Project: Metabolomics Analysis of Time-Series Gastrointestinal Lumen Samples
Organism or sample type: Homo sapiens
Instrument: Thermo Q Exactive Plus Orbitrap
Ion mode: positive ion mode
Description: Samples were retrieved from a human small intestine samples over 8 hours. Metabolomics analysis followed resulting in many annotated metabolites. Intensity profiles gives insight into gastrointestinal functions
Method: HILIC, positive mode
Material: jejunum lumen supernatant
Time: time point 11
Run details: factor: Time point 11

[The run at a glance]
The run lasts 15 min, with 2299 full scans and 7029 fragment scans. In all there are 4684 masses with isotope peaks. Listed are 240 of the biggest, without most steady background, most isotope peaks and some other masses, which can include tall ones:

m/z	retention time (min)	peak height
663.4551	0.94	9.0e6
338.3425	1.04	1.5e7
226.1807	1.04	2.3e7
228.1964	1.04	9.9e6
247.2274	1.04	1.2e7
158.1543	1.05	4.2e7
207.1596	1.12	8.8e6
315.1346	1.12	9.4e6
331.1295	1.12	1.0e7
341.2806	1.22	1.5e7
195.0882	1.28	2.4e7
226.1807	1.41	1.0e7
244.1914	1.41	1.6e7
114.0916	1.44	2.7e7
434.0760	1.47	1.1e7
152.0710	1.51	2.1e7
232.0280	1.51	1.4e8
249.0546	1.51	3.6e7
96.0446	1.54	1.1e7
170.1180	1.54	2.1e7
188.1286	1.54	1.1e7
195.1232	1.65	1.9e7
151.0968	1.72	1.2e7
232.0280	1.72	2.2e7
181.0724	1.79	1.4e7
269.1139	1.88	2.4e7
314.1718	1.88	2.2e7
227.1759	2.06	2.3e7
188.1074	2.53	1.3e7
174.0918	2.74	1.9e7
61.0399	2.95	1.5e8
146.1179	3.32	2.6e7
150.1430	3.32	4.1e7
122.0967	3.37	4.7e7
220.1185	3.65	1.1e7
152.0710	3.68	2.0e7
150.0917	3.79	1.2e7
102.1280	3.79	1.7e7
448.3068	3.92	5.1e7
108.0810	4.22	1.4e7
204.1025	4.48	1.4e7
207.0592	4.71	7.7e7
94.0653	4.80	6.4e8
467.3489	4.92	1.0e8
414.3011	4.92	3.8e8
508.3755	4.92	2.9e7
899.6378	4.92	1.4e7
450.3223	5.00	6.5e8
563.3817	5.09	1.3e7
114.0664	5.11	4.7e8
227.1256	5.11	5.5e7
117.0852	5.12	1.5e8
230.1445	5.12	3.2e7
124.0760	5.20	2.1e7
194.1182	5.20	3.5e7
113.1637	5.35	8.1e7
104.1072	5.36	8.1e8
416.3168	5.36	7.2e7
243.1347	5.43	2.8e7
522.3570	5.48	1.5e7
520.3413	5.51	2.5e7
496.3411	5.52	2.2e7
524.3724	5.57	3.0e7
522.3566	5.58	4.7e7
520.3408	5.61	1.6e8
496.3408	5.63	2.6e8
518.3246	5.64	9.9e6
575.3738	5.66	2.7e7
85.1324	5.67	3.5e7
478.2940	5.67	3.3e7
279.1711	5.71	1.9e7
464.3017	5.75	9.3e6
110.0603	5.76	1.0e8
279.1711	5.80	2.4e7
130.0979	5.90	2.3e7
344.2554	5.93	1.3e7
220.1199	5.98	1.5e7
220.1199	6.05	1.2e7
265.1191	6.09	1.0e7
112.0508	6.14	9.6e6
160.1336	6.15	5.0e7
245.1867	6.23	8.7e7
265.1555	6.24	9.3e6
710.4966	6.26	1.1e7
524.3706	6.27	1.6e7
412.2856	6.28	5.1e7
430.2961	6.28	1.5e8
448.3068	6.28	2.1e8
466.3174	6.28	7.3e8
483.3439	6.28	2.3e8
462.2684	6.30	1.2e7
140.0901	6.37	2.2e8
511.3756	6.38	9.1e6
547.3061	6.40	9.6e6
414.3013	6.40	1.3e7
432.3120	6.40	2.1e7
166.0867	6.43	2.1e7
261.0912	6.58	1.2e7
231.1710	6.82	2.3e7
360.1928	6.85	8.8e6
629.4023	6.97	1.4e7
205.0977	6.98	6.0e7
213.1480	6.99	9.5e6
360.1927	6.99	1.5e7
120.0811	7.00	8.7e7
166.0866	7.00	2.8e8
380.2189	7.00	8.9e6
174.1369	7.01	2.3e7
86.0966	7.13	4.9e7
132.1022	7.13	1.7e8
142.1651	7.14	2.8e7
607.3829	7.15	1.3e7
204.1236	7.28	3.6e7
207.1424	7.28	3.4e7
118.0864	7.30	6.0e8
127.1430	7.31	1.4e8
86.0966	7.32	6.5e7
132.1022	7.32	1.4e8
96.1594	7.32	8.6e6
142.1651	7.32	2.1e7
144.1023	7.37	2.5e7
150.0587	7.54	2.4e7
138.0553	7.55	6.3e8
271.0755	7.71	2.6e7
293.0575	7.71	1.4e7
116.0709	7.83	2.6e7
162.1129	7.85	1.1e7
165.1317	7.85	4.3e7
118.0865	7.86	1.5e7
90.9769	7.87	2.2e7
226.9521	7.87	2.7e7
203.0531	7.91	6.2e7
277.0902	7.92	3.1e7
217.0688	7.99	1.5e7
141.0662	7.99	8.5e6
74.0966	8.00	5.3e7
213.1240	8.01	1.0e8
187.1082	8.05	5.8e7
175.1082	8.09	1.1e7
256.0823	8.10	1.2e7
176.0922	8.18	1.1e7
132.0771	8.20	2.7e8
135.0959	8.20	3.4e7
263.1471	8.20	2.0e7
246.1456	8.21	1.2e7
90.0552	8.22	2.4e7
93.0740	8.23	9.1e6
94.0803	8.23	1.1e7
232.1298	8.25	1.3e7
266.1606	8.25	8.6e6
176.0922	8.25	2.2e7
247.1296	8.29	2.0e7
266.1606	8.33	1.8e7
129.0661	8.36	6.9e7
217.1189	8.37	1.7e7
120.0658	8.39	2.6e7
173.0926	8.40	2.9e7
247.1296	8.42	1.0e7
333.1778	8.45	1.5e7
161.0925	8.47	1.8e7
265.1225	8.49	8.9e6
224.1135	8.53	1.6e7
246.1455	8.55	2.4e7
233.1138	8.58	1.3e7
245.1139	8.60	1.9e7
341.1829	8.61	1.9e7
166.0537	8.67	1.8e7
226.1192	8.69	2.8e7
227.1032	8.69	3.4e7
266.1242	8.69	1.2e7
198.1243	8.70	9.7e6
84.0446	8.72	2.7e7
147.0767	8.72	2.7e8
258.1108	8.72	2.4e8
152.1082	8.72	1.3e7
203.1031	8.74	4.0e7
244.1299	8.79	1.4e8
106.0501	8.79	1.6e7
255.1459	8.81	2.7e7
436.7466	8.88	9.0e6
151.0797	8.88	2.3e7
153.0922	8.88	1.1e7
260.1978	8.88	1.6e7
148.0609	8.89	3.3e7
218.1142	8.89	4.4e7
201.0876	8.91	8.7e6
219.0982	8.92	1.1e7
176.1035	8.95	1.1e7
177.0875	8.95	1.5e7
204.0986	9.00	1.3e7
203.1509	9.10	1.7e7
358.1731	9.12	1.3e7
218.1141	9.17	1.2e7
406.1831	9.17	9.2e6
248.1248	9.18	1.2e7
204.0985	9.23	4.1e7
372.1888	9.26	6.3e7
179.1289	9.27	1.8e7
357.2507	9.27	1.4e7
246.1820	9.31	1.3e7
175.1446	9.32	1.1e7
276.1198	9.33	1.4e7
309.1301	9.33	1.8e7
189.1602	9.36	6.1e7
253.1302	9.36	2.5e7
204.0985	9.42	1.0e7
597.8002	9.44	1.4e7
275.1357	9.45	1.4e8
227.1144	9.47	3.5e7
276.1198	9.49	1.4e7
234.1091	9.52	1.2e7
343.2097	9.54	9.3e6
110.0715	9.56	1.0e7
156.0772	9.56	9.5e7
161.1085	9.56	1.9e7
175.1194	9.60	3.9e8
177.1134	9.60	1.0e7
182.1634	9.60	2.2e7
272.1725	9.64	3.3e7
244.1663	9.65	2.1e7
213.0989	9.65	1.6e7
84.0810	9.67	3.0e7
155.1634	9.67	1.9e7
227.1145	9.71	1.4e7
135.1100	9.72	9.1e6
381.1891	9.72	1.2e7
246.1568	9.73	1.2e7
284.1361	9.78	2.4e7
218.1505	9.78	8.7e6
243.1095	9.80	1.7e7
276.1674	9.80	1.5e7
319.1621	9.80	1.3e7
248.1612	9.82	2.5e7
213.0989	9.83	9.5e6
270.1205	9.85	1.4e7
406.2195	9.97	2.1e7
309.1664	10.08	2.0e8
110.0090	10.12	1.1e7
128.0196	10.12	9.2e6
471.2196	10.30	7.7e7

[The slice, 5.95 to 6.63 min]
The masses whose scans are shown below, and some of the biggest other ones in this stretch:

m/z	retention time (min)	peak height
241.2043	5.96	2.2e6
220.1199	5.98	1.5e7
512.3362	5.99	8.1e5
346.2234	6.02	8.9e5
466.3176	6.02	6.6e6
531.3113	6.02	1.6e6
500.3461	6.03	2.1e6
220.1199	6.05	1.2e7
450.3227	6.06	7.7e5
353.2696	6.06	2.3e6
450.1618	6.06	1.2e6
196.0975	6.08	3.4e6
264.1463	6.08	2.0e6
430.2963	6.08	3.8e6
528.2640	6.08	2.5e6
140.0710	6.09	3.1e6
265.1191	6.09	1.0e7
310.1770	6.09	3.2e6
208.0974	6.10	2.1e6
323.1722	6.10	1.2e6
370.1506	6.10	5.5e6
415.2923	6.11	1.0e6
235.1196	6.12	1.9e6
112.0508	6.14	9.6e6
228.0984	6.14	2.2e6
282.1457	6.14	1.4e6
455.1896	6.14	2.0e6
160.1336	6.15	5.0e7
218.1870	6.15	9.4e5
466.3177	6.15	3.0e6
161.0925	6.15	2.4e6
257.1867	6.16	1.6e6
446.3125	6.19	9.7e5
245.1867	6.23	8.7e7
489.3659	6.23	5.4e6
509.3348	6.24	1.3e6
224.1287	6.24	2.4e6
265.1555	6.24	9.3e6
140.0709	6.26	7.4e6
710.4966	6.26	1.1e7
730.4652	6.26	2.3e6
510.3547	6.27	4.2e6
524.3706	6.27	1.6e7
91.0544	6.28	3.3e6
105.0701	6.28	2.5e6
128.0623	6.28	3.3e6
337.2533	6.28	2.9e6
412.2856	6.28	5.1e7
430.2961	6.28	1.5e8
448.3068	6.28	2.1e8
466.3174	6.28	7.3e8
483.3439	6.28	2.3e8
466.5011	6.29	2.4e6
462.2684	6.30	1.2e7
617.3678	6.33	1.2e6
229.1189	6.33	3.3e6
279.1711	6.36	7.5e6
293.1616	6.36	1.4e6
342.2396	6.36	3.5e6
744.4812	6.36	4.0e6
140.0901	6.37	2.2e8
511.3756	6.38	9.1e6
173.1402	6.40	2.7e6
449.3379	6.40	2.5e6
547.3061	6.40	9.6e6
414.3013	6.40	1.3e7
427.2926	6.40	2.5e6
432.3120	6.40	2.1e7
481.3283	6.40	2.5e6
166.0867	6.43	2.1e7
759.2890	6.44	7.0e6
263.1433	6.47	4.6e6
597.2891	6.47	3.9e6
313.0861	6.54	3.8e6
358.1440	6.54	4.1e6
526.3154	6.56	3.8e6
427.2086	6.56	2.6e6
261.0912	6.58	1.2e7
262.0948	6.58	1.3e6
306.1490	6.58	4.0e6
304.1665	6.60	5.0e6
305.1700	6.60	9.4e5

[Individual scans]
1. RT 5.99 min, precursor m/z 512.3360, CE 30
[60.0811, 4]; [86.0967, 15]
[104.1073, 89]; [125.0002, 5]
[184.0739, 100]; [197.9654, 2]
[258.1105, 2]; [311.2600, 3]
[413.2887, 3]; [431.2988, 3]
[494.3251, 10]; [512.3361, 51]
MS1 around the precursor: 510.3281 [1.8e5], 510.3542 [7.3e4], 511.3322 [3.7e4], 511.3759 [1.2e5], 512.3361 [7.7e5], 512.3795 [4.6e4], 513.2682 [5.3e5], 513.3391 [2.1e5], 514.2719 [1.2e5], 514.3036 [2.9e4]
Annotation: A weak lead: LPC 16:0;O, C24H50NO8P, [M+H]+.
Peak formulas, by exact mass:
m/z 512.3361 C24H51NO8P+ precursor
m/z 494.3251 C24H49NO7P+ loss of H2O
m/z 184.0739 C5H15NO4P+
m/z 125.0002 C2H6O4P+
m/z 104.1073 C5H14NO+
m/z 86.0967 C5H12N+

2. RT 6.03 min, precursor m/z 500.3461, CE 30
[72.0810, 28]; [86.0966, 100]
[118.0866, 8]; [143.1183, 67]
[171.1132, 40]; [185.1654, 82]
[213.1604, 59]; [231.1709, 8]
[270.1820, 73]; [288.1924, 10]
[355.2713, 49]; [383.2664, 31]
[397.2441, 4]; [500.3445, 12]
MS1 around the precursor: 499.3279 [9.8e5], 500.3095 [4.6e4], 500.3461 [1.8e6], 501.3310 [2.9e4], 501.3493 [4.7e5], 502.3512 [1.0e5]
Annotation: C24H46N5O6+; most likely C24H45N5O6 as [M+H]+. No structure assigned.
Peak formulas, by exact mass:
m/z 500.3445 C24H46N5O6+ precursor
m/z 383.2664 C19H35N4O4+
m/z 355.2713 C18H35N4O3+
m/z 288.1924 C13H26N3O4+
m/z 270.1820 C13H24N3O3+
m/z 231.1709 C11H23N2O3+
m/z 213.1604 C11H21N2O2+
m/z 185.1654 C10H21N2O+
m/z 171.1132 C8H15N2O2+
m/z 143.1183 C7H15N2O+
m/z 118.0866 C5H12NO2+
m/z 86.0966 C5H12N+
m/z 72.0810 C4H10N+

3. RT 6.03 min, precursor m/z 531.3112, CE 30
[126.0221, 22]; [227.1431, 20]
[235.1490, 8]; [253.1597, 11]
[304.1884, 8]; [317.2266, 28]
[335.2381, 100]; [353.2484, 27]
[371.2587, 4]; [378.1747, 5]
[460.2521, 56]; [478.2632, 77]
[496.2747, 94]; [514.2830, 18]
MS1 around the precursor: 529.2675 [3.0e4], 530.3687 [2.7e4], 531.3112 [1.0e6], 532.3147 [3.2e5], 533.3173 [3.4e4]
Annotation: C26H47N2O7S+; most likely C26H43NO7S as [M+NH4]+. No structure assigned.
Peak formulas, by exact mass:
m/z 496.2747 C26H42NO6S+ loss of H2O + NH3
m/z 478.2632 C26H40NO5S+ loss of 2 H2O + NH3
m/z 460.2521 C26H38NO4S+
m/z 371.2587 C24H35O3+
m/z 253.1597 C18H21O+
m/z 227.1431 C16H19O+
m/z 126.0221 C2H8NO3S+
Ranked candidates for C26H43NO7S [M+NH4]+:
44% 7-oxo-taurodeoxycholate, CC(CCC(=O)NCCS(=O)(=O)O)C1CCC2C3C(=O)CC4CC(O)CCC4(C)C3CC(O)C12C
56% something else

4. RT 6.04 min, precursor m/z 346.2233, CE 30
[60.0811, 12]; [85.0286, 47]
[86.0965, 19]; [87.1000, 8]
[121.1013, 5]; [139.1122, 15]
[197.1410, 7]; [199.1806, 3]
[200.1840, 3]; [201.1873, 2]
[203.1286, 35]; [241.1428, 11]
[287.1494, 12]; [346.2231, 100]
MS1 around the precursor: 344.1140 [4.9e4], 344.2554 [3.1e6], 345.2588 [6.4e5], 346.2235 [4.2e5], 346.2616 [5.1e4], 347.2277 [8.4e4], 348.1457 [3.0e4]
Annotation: CAR 10:1;O2, C17H31NO6, [M+H]+; acylcarnitine by its class-specific fragments.
Peak formulas, by exact mass:
m/z 346.2231 C17H32NO6+ precursor
m/z 287.1494 C14H23O6+ loss of C3H9N
m/z 203.1286 C10H19O4+
m/z 139.1122 C9H15O+
m/z 121.1013 C9H13+
m/z 86.0965 C5H12N+
m/z 85.0286 C4H5O2+
m/z 60.0811 C3H10N+

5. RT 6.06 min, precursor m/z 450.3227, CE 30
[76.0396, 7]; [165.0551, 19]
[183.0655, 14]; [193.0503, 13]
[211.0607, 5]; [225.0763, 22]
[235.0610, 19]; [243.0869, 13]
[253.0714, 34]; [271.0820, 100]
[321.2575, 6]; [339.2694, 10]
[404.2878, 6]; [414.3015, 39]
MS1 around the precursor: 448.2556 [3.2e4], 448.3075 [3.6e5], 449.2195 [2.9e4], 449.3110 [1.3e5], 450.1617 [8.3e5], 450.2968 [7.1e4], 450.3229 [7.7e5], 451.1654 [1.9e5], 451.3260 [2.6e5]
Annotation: Composition C26H44NO5+; not identified further. The spectrum may be mixed.

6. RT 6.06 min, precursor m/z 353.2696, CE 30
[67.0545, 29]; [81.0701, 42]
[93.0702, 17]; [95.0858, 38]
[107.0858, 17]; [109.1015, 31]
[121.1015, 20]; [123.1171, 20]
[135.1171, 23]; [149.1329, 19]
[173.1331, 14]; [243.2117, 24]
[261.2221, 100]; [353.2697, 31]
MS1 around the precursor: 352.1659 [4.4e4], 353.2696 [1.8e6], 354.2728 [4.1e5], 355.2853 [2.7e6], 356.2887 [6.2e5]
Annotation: Composition C21H37O4+; not identified further.
Peak formulas, by exact mass:
m/z 353.2697 C21H37O4+ precursor
m/z 261.2221 C18H29O+ loss of C3H8O3
m/z 243.2117 C18H27+
m/z 173.1331 C13H17+
m/z 149.1329 C11H17+
m/z 135.1171 C10H15+
m/z 123.1171 C9H15+
m/z 121.1015 C9H13+
m/z 109.1015 C8H13+
m/z 107.0858 C8H11+
m/z 95.0858 C7H11+
m/z 93.0702 C7H9+
m/z 81.0701 C6H9+
m/z 67.0545 C5H7+

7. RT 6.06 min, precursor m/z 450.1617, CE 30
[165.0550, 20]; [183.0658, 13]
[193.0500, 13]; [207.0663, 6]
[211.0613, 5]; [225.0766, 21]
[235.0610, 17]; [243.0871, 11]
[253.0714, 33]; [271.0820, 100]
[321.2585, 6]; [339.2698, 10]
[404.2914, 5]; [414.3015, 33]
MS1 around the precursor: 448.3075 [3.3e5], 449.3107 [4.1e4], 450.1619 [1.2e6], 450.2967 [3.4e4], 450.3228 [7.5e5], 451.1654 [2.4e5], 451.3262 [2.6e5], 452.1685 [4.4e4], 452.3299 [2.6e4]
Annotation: C18H28NO12+; most likely C18H24O12 as [M+NH4]+. No structure assigned.
Peak formulas, by exact mass:
m/z 271.0820 C12H15O7+
m/z 253.0714 C12H13O6+
m/z 243.0871 C11H15O6+
m/z 235.0610 C12H11O5+
m/z 225.0766 C11H13O5+
m/z 211.0613 C10H11O5+
m/z 207.0663 C11H11O4+
m/z 193.0500 C10H9O4+
m/z 183.0658 C9H11O4+
m/z 165.0550 C9H9O3+

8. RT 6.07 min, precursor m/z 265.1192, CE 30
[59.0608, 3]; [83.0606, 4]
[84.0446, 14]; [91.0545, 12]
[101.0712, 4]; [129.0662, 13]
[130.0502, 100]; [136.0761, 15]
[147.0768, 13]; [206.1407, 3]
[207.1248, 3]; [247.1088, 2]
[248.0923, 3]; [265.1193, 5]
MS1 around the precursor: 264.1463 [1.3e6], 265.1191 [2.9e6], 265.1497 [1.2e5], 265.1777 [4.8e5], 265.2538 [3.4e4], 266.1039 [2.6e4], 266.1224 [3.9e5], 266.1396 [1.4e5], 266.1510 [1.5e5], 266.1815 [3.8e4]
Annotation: [M+H]+ of Phenylacetylglutamine (C13H16N2O4); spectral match. NC(=O)CCC(NC(=O)Cc1ccccc1)C(=O)O Regioisomers cannot be ruled out by MS2.
Peak formulas, by exact mass:
m/z 265.1193 C13H17N2O4+ precursor
m/z 248.0923 C13H14NO4+ loss of NH3
m/z 247.1088 C13H15N2O3+ loss of H2O
m/z 147.0768 C5H11N2O3+ (*NC(CCC(N)=O)C(=O)O)
m/z 136.0761 C8H10NO+ (*NC(=O)Cc1ccccc1)
m/z 130.0502 C5H8NO3+ (*C(CCC(N)=O)C(=O)O)
m/z 129.0662 C5H9N2O2+
m/z 101.0712 C4H9N2O+
m/z 91.0545 C7H7+ benzyl/tropylium
m/z 84.0446 C4H6NO+
m/z 83.0606 C4H7N2+

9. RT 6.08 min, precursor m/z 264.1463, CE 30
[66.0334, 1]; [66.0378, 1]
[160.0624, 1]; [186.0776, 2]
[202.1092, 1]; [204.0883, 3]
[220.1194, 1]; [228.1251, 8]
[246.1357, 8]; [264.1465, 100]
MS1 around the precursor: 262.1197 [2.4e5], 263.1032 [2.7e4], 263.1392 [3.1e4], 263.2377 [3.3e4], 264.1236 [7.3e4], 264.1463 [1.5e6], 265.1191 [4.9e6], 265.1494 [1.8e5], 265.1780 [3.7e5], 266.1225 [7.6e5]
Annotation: Ion C12H18N5O2+; neutral C12H17N5O2, RDBE 7; structure open.
Peak formulas, by exact mass:
m/z 264.1465 C12H18N5O2+ precursor
m/z 246.1357 C12H16N5O+ loss of H2O
m/z 228.1251 C12H14N5+ loss of 2 H2O
m/z 220.1194 C10H14N5O+ loss of C2H4O
m/z 204.0883 C9H10N5O+ loss of C3H8O
m/z 202.1092 C10H12N5+ loss of C2H6O2
m/z 186.0776 C9H8N5+
m/z 160.0624 C7H6N5+
m/z 66.0334 C4H4N+

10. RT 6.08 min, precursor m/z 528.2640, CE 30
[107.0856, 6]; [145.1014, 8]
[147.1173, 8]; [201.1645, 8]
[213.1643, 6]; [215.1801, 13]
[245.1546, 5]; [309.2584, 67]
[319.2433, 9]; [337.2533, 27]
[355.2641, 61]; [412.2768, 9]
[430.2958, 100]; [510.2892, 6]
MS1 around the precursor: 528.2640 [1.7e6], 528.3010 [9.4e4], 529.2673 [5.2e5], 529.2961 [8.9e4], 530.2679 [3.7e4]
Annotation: C26H42NO8S+; most likely C26H41NO8S as [M+H]+. No structure assigned. Class: Steroids and steroid derivatives.
Peak formulas, by exact mass:
m/z 430.2958 C26H40NO4+ loss of H2O4S
m/z 355.2641 C24H35O2+
m/z 337.2533 C24H33O+
m/z 319.2433 C24H31+
m/z 309.2584 C23H33+
m/z 245.1546 C16H21O2+
m/z 215.1801 C16H23+
m/z 213.1643 C16H21+
m/z 201.1645 C15H21+
m/z 147.1173 C11H15+
m/z 145.1014 C11H13+
m/z 107.0856 C8H11+
Ranked candidates for C26H41NO8S [M+H]+:
22% CC(CCC(=O)NCC(=O)O)C1CCC2C3CCC4CC(OS(=O)(=O)O)CCC4(C)C3CC(=O)C12C (in silico)
78% something else

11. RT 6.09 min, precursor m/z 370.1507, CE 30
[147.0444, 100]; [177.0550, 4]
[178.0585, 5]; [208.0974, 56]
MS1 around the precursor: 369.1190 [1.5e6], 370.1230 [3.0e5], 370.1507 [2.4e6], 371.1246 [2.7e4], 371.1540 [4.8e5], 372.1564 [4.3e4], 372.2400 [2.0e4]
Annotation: Composition C17H24NO8+; not identified further.
Peak formulas, by exact mass:
m/z 208.0974 C11H14NO3+
m/z 147.0444 C9H7O2+

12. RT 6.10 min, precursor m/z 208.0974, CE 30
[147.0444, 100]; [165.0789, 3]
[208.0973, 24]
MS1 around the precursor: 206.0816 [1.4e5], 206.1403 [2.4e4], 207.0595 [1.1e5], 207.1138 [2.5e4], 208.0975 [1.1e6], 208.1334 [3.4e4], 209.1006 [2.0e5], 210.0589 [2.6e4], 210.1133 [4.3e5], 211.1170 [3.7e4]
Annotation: Elutes with scan 11, which has this ion among its fragments, so it may be a piece formed before the scan. Going by this scan only: Composition C11H14NO3+; not identified further.
Peak formulas, by exact mass:
m/z 208.0973 C11H14NO3+ precursor
m/z 147.0444 C9H7O2+ loss of C2H7NO

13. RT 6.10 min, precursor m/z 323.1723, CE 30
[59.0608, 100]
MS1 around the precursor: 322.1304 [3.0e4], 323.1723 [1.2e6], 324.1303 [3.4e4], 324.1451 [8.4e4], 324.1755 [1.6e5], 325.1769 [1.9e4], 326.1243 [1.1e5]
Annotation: Composition C15H23N4O4+; not identified further. This ion alone may not settle the call.
Peak formulas, by exact mass:
m/z 59.0608 C2H7N2+

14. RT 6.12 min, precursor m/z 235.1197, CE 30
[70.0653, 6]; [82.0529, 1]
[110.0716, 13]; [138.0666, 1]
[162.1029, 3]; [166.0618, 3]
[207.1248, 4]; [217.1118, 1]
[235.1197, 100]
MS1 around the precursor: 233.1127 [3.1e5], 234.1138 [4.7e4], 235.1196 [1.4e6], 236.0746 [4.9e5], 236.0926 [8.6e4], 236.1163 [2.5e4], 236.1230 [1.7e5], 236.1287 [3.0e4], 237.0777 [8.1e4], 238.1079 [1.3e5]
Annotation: Level 2: Cyclo(his-pro) | C11H14N4O2 | [M+H]+ | O=C1C(Cc2cnc[nH]2)NC(=O)C2CCCN12.
Peak formulas, by exact mass:
m/z 235.1197 C11H15N4O2+ precursor
m/z 207.1248 C10H15N4O+ loss of CO
m/z 166.0618 C7H8N3O2+ loss of C4H7N
m/z 162.1029 C9H12N3+ loss of C2H3NO2
m/z 138.0666 C6H8N3O+ loss of C5H7NO
m/z 110.0716 C5H8N3+
m/z 70.0653 C4H8N+

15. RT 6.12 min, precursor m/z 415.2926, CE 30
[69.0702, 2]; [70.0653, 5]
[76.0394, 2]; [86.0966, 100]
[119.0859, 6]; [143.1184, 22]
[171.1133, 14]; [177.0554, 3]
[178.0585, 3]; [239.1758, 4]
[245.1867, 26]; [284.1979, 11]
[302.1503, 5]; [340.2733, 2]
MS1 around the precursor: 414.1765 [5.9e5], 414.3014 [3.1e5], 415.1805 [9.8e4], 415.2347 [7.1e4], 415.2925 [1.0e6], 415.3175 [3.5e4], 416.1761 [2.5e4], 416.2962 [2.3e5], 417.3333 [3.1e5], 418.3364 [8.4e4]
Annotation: C20H39N4O5+; most likely C20H38N4O5 as [M+H]+. No structure assigned.
Peak formulas, by exact mass:
m/z 284.1979 C14H26N3O3+
m/z 245.1867 C12H25N2O3+
m/z 171.1133 C8H15N2O2+
m/z 143.1184 C7H15N2O+
m/z 119.0859 C9H11+
m/z 86.0966 C5H12N+
m/z 70.0653 C4H8N+

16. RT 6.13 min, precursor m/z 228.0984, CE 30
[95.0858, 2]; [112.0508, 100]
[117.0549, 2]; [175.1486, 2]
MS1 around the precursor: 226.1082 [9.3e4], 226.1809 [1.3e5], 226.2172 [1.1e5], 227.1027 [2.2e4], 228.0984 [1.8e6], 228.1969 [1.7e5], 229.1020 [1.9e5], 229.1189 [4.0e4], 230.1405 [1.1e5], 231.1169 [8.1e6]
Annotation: [M+H]+ of C9H13N3O4, probably Deoxycytidine, N=c1ccn(C2CC(O)C(CO)O2)c(O)n1.
Peak formulas, by exact mass:
m/z 112.0508 C4H6N3O+ (*n1ccc(=N)nc1O)
Ranked candidates for C9H13N3O4 [M+H]+:
81% Deoxycytidine, N=c1ccn(C2CC(O)C(CO)O2)c(O)n1
19% something else

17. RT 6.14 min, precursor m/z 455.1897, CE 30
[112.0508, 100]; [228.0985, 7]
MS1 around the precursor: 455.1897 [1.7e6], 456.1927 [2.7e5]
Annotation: Appears at about the same time as scan 16, and together they fit one molecule, C9H13N3O4, as [M+H]+ there and [2M+H]+ here. That would make the ion C18H27N6O8+.
Peak formulas, by exact mass:
m/z 228.0985 C9H14N3O4+
m/z 112.0508 C4H6N3O+

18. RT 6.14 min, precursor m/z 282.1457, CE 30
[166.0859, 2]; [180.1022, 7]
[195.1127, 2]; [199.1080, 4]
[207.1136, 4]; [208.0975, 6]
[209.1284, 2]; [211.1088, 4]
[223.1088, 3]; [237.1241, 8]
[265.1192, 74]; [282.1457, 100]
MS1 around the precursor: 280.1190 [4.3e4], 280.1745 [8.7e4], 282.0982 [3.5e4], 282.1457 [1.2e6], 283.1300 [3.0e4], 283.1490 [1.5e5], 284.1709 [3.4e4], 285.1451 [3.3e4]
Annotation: Composition C13H20N3O4+; not identified further.
Peak formulas, by exact mass:
m/z 282.1457 C13H20N3O4+ precursor
m/z 265.1192 C13H17N2O4+ loss of NH3
m/z 237.1241 C12H17N2O3+ loss of CH3NO
m/z 223.1088 C11H15N2O3+ loss of C2H5NO
m/z 211.1088 C10H15N2O3+ loss of C3H5NO
m/z 208.0975 C11H14NO3+ loss of C2H6N2O
m/z 207.1136 C11H15N2O2+ loss of C2H5NO2
m/z 199.1080 C9H15N2O3+ loss of C4H5NO
m/z 180.1022 C10H14NO2+

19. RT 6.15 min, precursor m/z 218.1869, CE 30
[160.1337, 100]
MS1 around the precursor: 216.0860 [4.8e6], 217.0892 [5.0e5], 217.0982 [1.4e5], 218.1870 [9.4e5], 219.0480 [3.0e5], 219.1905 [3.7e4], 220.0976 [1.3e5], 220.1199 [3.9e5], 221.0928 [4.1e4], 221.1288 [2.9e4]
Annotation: Best ion formula, uncertain: C10H24N3O2+.
Peak formulas, by exact mass:
m/z 160.1337 C8H18NO2+ loss of C2H6N2

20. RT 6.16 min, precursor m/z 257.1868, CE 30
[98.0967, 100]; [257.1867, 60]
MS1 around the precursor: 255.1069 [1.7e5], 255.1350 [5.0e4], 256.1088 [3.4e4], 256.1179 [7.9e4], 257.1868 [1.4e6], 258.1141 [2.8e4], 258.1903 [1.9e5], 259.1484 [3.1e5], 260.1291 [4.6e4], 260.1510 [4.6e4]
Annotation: Composition C13H25N2O3+; not identified further.
Peak formulas, by exact mass:
m/z 257.1867 C13H25N2O3+ precursor
m/z 98.0967 C6H12N+

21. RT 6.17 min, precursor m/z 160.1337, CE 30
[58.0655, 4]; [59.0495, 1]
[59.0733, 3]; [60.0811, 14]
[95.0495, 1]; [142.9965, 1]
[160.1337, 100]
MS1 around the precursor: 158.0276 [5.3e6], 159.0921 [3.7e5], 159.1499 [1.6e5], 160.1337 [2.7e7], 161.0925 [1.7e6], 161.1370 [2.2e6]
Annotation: Composition C8H18NO2+; not identified further.
Peak formulas, by exact mass:
m/z 160.1337 C8H18NO2+ precursor
m/z 60.0811 C3H10N+
m/z 59.0495 C3H7O+
m/z 58.0655 C3H8N+

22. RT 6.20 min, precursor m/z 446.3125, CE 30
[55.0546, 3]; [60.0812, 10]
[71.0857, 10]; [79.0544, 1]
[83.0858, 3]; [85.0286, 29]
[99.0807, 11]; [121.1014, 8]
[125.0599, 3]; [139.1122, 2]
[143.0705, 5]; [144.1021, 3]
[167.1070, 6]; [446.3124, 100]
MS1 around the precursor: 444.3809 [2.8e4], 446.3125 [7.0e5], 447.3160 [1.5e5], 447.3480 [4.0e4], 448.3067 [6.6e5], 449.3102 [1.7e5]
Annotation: A weak lead: CAR 16:1;O3, C23H43NO7, [M+H]+.
Peak formulas, by exact mass:
m/z 446.3124 C23H44NO7+ precursor
m/z 167.1070 C10H15O2+
m/z 144.1021 C7H14NO2+
m/z 143.0705 C7H11O3+
m/z 139.1122 C9H15O+
m/z 125.0599 C7H9O2+
m/z 121.1014 C9H13+
m/z 99.0807 C6H11O+
m/z 85.0286 C4H5O2+
m/z 83.0858 C6H11+
m/z 79.0544 C6H7+
m/z 71.0857 C5H11+
m/z 60.0812 C3H10N+
m/z 55.0546 C4H7+

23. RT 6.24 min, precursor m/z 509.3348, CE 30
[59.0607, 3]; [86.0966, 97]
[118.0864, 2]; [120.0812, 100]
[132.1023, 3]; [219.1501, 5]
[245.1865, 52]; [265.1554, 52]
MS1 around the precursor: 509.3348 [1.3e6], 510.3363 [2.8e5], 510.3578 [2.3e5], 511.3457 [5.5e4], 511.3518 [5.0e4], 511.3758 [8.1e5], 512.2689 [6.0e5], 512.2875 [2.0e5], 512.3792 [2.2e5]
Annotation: [M+NH4]+ of C26H41N3O6; a weak lead is CCCCC(NC(=O)C(CC(C)C)NC(=O)C(Cc1ccccc1)NC(=O)OC(C)(C)C)C(=O)O or something close to it.
Peak formulas, by exact mass:
m/z 265.1554 C14H21N2O3+
m/z 245.1865 C12H25N2O3+
m/z 219.1501 C13H19N2O+
m/z 120.0812 C8H10N+
m/z 86.0966 C5H12N+

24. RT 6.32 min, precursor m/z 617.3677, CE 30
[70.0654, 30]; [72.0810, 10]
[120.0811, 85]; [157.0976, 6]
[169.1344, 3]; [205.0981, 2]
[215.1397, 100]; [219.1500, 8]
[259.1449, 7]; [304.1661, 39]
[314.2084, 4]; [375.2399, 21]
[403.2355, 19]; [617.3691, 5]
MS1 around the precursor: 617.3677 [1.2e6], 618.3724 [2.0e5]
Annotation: Best ion formula, uncertain: C31H49N6O7+.
Peak formulas, by exact mass:
m/z 617.3691 C31H49N6O7+ precursor
m/z 403.2355 C21H31N4O4+
m/z 375.2399 C20H31N4O3+
m/z 304.1661 C16H22N3O3+
m/z 259.1449 C15H19N2O2+
m/z 219.1500 C13H19N2O+
m/z 215.1397 C10H19N2O3+
m/z 157.0976 C7H13N2O2+
m/z 120.0811 C8H10N+
m/z 72.0810 C4H10N+
m/z 70.0654 C4H8N+

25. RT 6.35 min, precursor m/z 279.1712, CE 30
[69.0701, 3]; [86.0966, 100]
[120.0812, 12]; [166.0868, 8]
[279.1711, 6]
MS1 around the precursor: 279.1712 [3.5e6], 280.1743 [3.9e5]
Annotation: [M+H]+ of C15H22N2O3; a weak lead is H-Leu-Phe-OH, CC(C)CC(N)C(=O)NC(Cc1ccccc1)C(=O)O or something close to it. Class: Carboxylic acids and derivatives.
Peak formulas, by exact mass:
m/z 279.1711 C15H23N2O3+ precursor
m/z 166.0868 C9H12NO2+
m/z 120.0812 C8H10N+
m/z 86.0966 C5H12N+

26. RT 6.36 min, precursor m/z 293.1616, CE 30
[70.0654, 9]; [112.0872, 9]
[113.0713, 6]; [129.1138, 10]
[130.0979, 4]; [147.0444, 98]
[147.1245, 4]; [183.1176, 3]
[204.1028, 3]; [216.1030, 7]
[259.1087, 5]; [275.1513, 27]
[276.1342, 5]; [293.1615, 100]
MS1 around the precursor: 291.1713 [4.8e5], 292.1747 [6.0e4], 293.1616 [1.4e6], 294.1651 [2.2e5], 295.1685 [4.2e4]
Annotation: [M+H]+ of C14H20N4O3; a weak lead is N=C(N)NCC(O)CCNC(=O)C=Cc1ccc(O)cc1 or something close to it.
Peak formulas, by exact mass:
m/z 293.1615 C14H21N4O3+ precursor
m/z 276.1342 C14H18N3O3+ loss of NH3
m/z 275.1513 C14H19N4O2+ loss of H2O
m/z 216.1030 C13H14NO2+ loss of CH7N3O
m/z 147.1245 C5H15N4O+
m/z 147.0444 C9H7O2+
m/z 130.0979 C5H12N3O+
m/z 129.1138 C5H13N4+
m/z 113.0713 C5H9N2O+
m/z 112.0872 C5H10N3+
m/z 70.0654 C4H8N+
Ranked candidates for C14H20N4O3 [M+H]+:
34% N=C(N)NCC(O)CCNC(=O)C=Cc1ccc(O)cc1
16% NC(N)=NCCC(O)CNC(=O)C=Cc1ccc(O)cc1
50% something else

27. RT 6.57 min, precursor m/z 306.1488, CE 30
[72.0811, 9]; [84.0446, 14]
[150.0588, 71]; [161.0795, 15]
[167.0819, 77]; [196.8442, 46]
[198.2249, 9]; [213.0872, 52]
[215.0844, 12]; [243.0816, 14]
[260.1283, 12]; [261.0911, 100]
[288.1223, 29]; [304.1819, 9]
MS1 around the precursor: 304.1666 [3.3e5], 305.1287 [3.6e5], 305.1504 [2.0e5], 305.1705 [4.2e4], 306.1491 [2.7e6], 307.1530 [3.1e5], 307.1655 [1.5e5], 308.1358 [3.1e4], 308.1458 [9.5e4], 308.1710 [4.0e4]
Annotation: Precursor loses C2H7N to 261.0911, C3H9NO2 to 215.0844. Tentative formulas, best first: C12H24N3O4S+, score 0.71. Top candidate: [M+H]+ of C12H23N3O4S. Under C12H24N3O4S+: assigned product ions: 261.0911 C10H17N2O4S+, 213.0872 C9H13N2O4+, 167.0819 C8H11N2O2+, 150.0588 C5H12NO2S+, 84.0446 C4H6NO+, 72.0811 C4H10N+.

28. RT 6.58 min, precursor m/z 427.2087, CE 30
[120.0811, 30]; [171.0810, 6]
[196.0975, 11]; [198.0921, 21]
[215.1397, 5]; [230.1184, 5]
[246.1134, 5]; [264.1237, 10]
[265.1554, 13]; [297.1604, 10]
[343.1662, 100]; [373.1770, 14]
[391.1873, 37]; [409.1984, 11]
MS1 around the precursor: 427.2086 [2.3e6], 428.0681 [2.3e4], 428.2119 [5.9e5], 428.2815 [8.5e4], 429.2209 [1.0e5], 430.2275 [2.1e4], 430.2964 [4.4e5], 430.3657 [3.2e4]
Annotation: C20H31N2O8+; most likely C20H30N2O8 as [M+H]+. No structure assigned.
Peak formulas, by exact mass:
m/z 409.1984 C20H29N2O7+ loss of H2O
m/z 391.1873 C20H27N2O6+ loss of 2 H2O
m/z 373.1770 C20H25N2O5+ loss of 3 H2O
m/z 343.1662 C19H23N2O4+
m/z 297.1604 C18H21N2O2+
m/z 265.1554 C14H21N2O3+
m/z 264.1237 C14H18NO4+
m/z 246.1134 C14H16NO3+
m/z 230.1184 C14H16NO2+
m/z 215.1397 C10H19N2O3+
m/z 198.0921 C13H12NO+
m/z 196.0975 C10H14NO3+
m/z 171.0810 C12H11O+
m/z 120.0811 C8H10N+
Ranked candidates for C20H30N2O8 [M+H]+:
13% CC(C)C(NC(=O)C(Cc1ccccc1)NCC(=O)C(O)C(O)C(O)CO)C(=O)O (in silico)
87% something else

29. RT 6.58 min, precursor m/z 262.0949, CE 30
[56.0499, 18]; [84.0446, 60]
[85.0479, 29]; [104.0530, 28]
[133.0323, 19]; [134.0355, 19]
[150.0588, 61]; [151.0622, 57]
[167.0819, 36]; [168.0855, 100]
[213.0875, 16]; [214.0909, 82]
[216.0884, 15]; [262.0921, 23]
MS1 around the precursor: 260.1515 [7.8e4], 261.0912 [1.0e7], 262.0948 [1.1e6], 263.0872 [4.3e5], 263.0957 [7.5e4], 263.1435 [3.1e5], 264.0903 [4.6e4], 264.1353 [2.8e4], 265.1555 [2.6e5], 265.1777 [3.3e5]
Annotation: [M+H]+ of C10H16N2O4S; a weak lead is PyroGlu-Met, CSCCC(NC(=O)C1CCC(=O)N1)C(=O)O or something close to it. The selected precursor is its M+1 isotope peak.

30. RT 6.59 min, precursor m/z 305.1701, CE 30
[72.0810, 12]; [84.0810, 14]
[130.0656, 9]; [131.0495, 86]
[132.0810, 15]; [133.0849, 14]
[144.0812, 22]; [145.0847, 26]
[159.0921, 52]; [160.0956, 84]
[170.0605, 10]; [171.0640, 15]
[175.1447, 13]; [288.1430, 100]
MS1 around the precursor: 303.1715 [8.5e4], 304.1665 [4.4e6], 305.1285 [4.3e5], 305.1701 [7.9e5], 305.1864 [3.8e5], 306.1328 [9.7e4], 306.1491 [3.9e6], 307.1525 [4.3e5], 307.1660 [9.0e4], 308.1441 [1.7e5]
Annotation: Composition C16H22N3O3+; not identified further. The selected precursor is its M+1 isotope peak. The spectrum may be mixed.

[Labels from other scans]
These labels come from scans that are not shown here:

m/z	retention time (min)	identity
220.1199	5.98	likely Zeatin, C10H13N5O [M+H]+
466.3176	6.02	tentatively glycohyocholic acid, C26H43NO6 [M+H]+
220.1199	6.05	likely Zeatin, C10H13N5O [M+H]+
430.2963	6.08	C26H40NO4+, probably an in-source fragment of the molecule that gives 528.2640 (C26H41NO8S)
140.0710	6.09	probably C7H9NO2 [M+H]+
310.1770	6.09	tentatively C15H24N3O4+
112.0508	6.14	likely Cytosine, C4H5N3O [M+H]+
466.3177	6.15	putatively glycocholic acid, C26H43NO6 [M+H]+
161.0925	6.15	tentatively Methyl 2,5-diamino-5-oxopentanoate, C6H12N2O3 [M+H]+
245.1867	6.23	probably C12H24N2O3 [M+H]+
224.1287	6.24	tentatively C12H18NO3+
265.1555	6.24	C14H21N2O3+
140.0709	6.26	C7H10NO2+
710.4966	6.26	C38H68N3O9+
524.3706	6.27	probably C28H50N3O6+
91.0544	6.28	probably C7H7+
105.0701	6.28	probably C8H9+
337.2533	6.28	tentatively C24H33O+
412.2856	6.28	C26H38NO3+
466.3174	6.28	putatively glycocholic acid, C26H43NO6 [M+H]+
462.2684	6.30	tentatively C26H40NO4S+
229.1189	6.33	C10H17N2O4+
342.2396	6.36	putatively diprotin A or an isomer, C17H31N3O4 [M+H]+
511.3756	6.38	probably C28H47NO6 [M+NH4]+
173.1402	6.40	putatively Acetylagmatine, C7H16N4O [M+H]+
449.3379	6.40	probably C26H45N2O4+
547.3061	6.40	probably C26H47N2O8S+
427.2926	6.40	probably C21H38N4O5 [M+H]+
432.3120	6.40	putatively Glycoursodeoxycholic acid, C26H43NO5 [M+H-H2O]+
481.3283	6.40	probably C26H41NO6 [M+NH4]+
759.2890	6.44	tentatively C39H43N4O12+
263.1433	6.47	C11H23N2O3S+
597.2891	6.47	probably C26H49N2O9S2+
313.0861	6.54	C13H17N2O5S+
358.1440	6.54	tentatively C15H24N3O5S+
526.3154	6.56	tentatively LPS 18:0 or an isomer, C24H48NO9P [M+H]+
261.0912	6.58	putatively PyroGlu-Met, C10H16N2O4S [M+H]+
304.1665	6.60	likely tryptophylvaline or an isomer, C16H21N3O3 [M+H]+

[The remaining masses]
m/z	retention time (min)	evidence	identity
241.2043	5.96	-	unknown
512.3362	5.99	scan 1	tentatively LPC 16:0;O, C24H50NO8P [M+H]+
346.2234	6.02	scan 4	CAR 10:1;O2, C17H31NO6 [M+H]+
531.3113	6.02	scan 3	probably C26H43NO7S [M+NH4]+
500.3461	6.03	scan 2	probably C24H45N5O6 [M+H]+
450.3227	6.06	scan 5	probably C26H44NO5+ (the spectrum may be mixed)
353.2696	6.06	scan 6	C21H37O4+
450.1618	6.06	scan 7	probably C18H24O12 [M+NH4]+
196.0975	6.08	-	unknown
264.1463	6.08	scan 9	C12H18N5O2+
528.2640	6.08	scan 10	probably C26H41NO8S [M+H]+
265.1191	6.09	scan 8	putatively Phenylacetylglutamine, C13H16N2O4 [M+H]+
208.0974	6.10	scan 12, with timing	C11H14NO3+, probably an in-source fragment of the molecule that gives 370.1506 (C17H24NO8+)
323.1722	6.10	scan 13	probably C15H23N4O4+
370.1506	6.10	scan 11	C17H24NO8+
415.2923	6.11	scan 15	probably C20H38N4O5 [M+H]+
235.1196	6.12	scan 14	putatively Cyclo(his-pro), C11H14N4O2 [M+H]+
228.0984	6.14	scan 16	likely Deoxycytidine, C9H13N3O4 [M+H]+
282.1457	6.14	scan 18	C13H20N3O4+
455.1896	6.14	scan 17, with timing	probably [2M+H]+ of the molecule that gives 228.0984 (likely Deoxycytidine)
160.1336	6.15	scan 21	C8H18NO2+
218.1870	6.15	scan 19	tentatively C10H24N3O2+
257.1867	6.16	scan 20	C13H25N2O3+
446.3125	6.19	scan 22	tentatively CAR 16:1;O3, C23H43NO7 [M+H]+
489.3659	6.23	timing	probably [2M+H]+ of the molecule that gives 245.1867 (C12H24N2O3)
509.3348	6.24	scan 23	tentatively CCCCC(NC(=O)C(CC(C)C)NC(=O)C(Cc1ccccc1)NC(=O)OC(C)(C)C)C(=O)O or an isomer, C26H41N3O6 [M+NH4]+
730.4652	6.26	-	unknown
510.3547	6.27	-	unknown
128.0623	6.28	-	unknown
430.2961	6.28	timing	probably [M+H-2H2O]+ of the molecule that gives 466.3174 (putatively glycocholic acid)
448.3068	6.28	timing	probably [M+H-H2O]+ of the molecule that gives 466.3174 (putatively glycocholic acid)
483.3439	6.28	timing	probably [M+NH4]+ of the molecule that gives 466.3174 (putatively glycocholic acid)
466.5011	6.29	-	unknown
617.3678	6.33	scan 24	tentatively C31H49N6O7+
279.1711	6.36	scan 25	tentatively H-Leu-Phe-OH or an isomer, C15H22N2O3 [M+H]+
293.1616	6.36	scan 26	tentatively N=C(N)NCC(O)CCNC(=O)C=Cc1ccc(O)cc1 or an isomer, C14H20N4O3 [M+H]+
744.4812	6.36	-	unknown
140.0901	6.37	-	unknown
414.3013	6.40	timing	probably [M+H-2H2O]+ of the molecule that gives 432.3120 (putatively Glycoursodeoxycholic acid)
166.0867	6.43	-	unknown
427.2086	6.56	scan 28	probably C20H30N2O8 [M+H]+
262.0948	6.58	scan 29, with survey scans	probably an isotope peak of 261.0912
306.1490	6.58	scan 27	unknown
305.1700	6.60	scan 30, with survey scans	probably an isotope peak of 304.1665

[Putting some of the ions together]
- At 6.08 min, 2 masses probably come from one molecule, C26H41NO8S: 528.2640 [M+H]+ and 430.2963 fragment.
- At 6.14 min, 2 masses probably come from one molecule, likely Deoxycytidine (C9H13N3O4): 228.0984 [M+H]+ and 455.1896 [2M+H]+.
- At 6.23 min, 2 masses probably come from one molecule, C12H24N2O3: 245.1867 [M+H]+ and 489.3659 [2M+H]+.
- At 6.28 min, 4 masses probably come from one molecule, putatively glycocholic acid (C26H43NO6): 466.3174 [M+H]+, 483.3439 [M+NH4]+, 448.3068 [M+H-H2O]+ and 430.2961 [M+H-2H2O]+.
- At 6.40 min, 2 masses probably come from one molecule, putatively Glycoursodeoxycholic acid (C26H43NO5): 432.3120 [M+H-H2O]+ and 414.3013 [M+H-2H2O]+.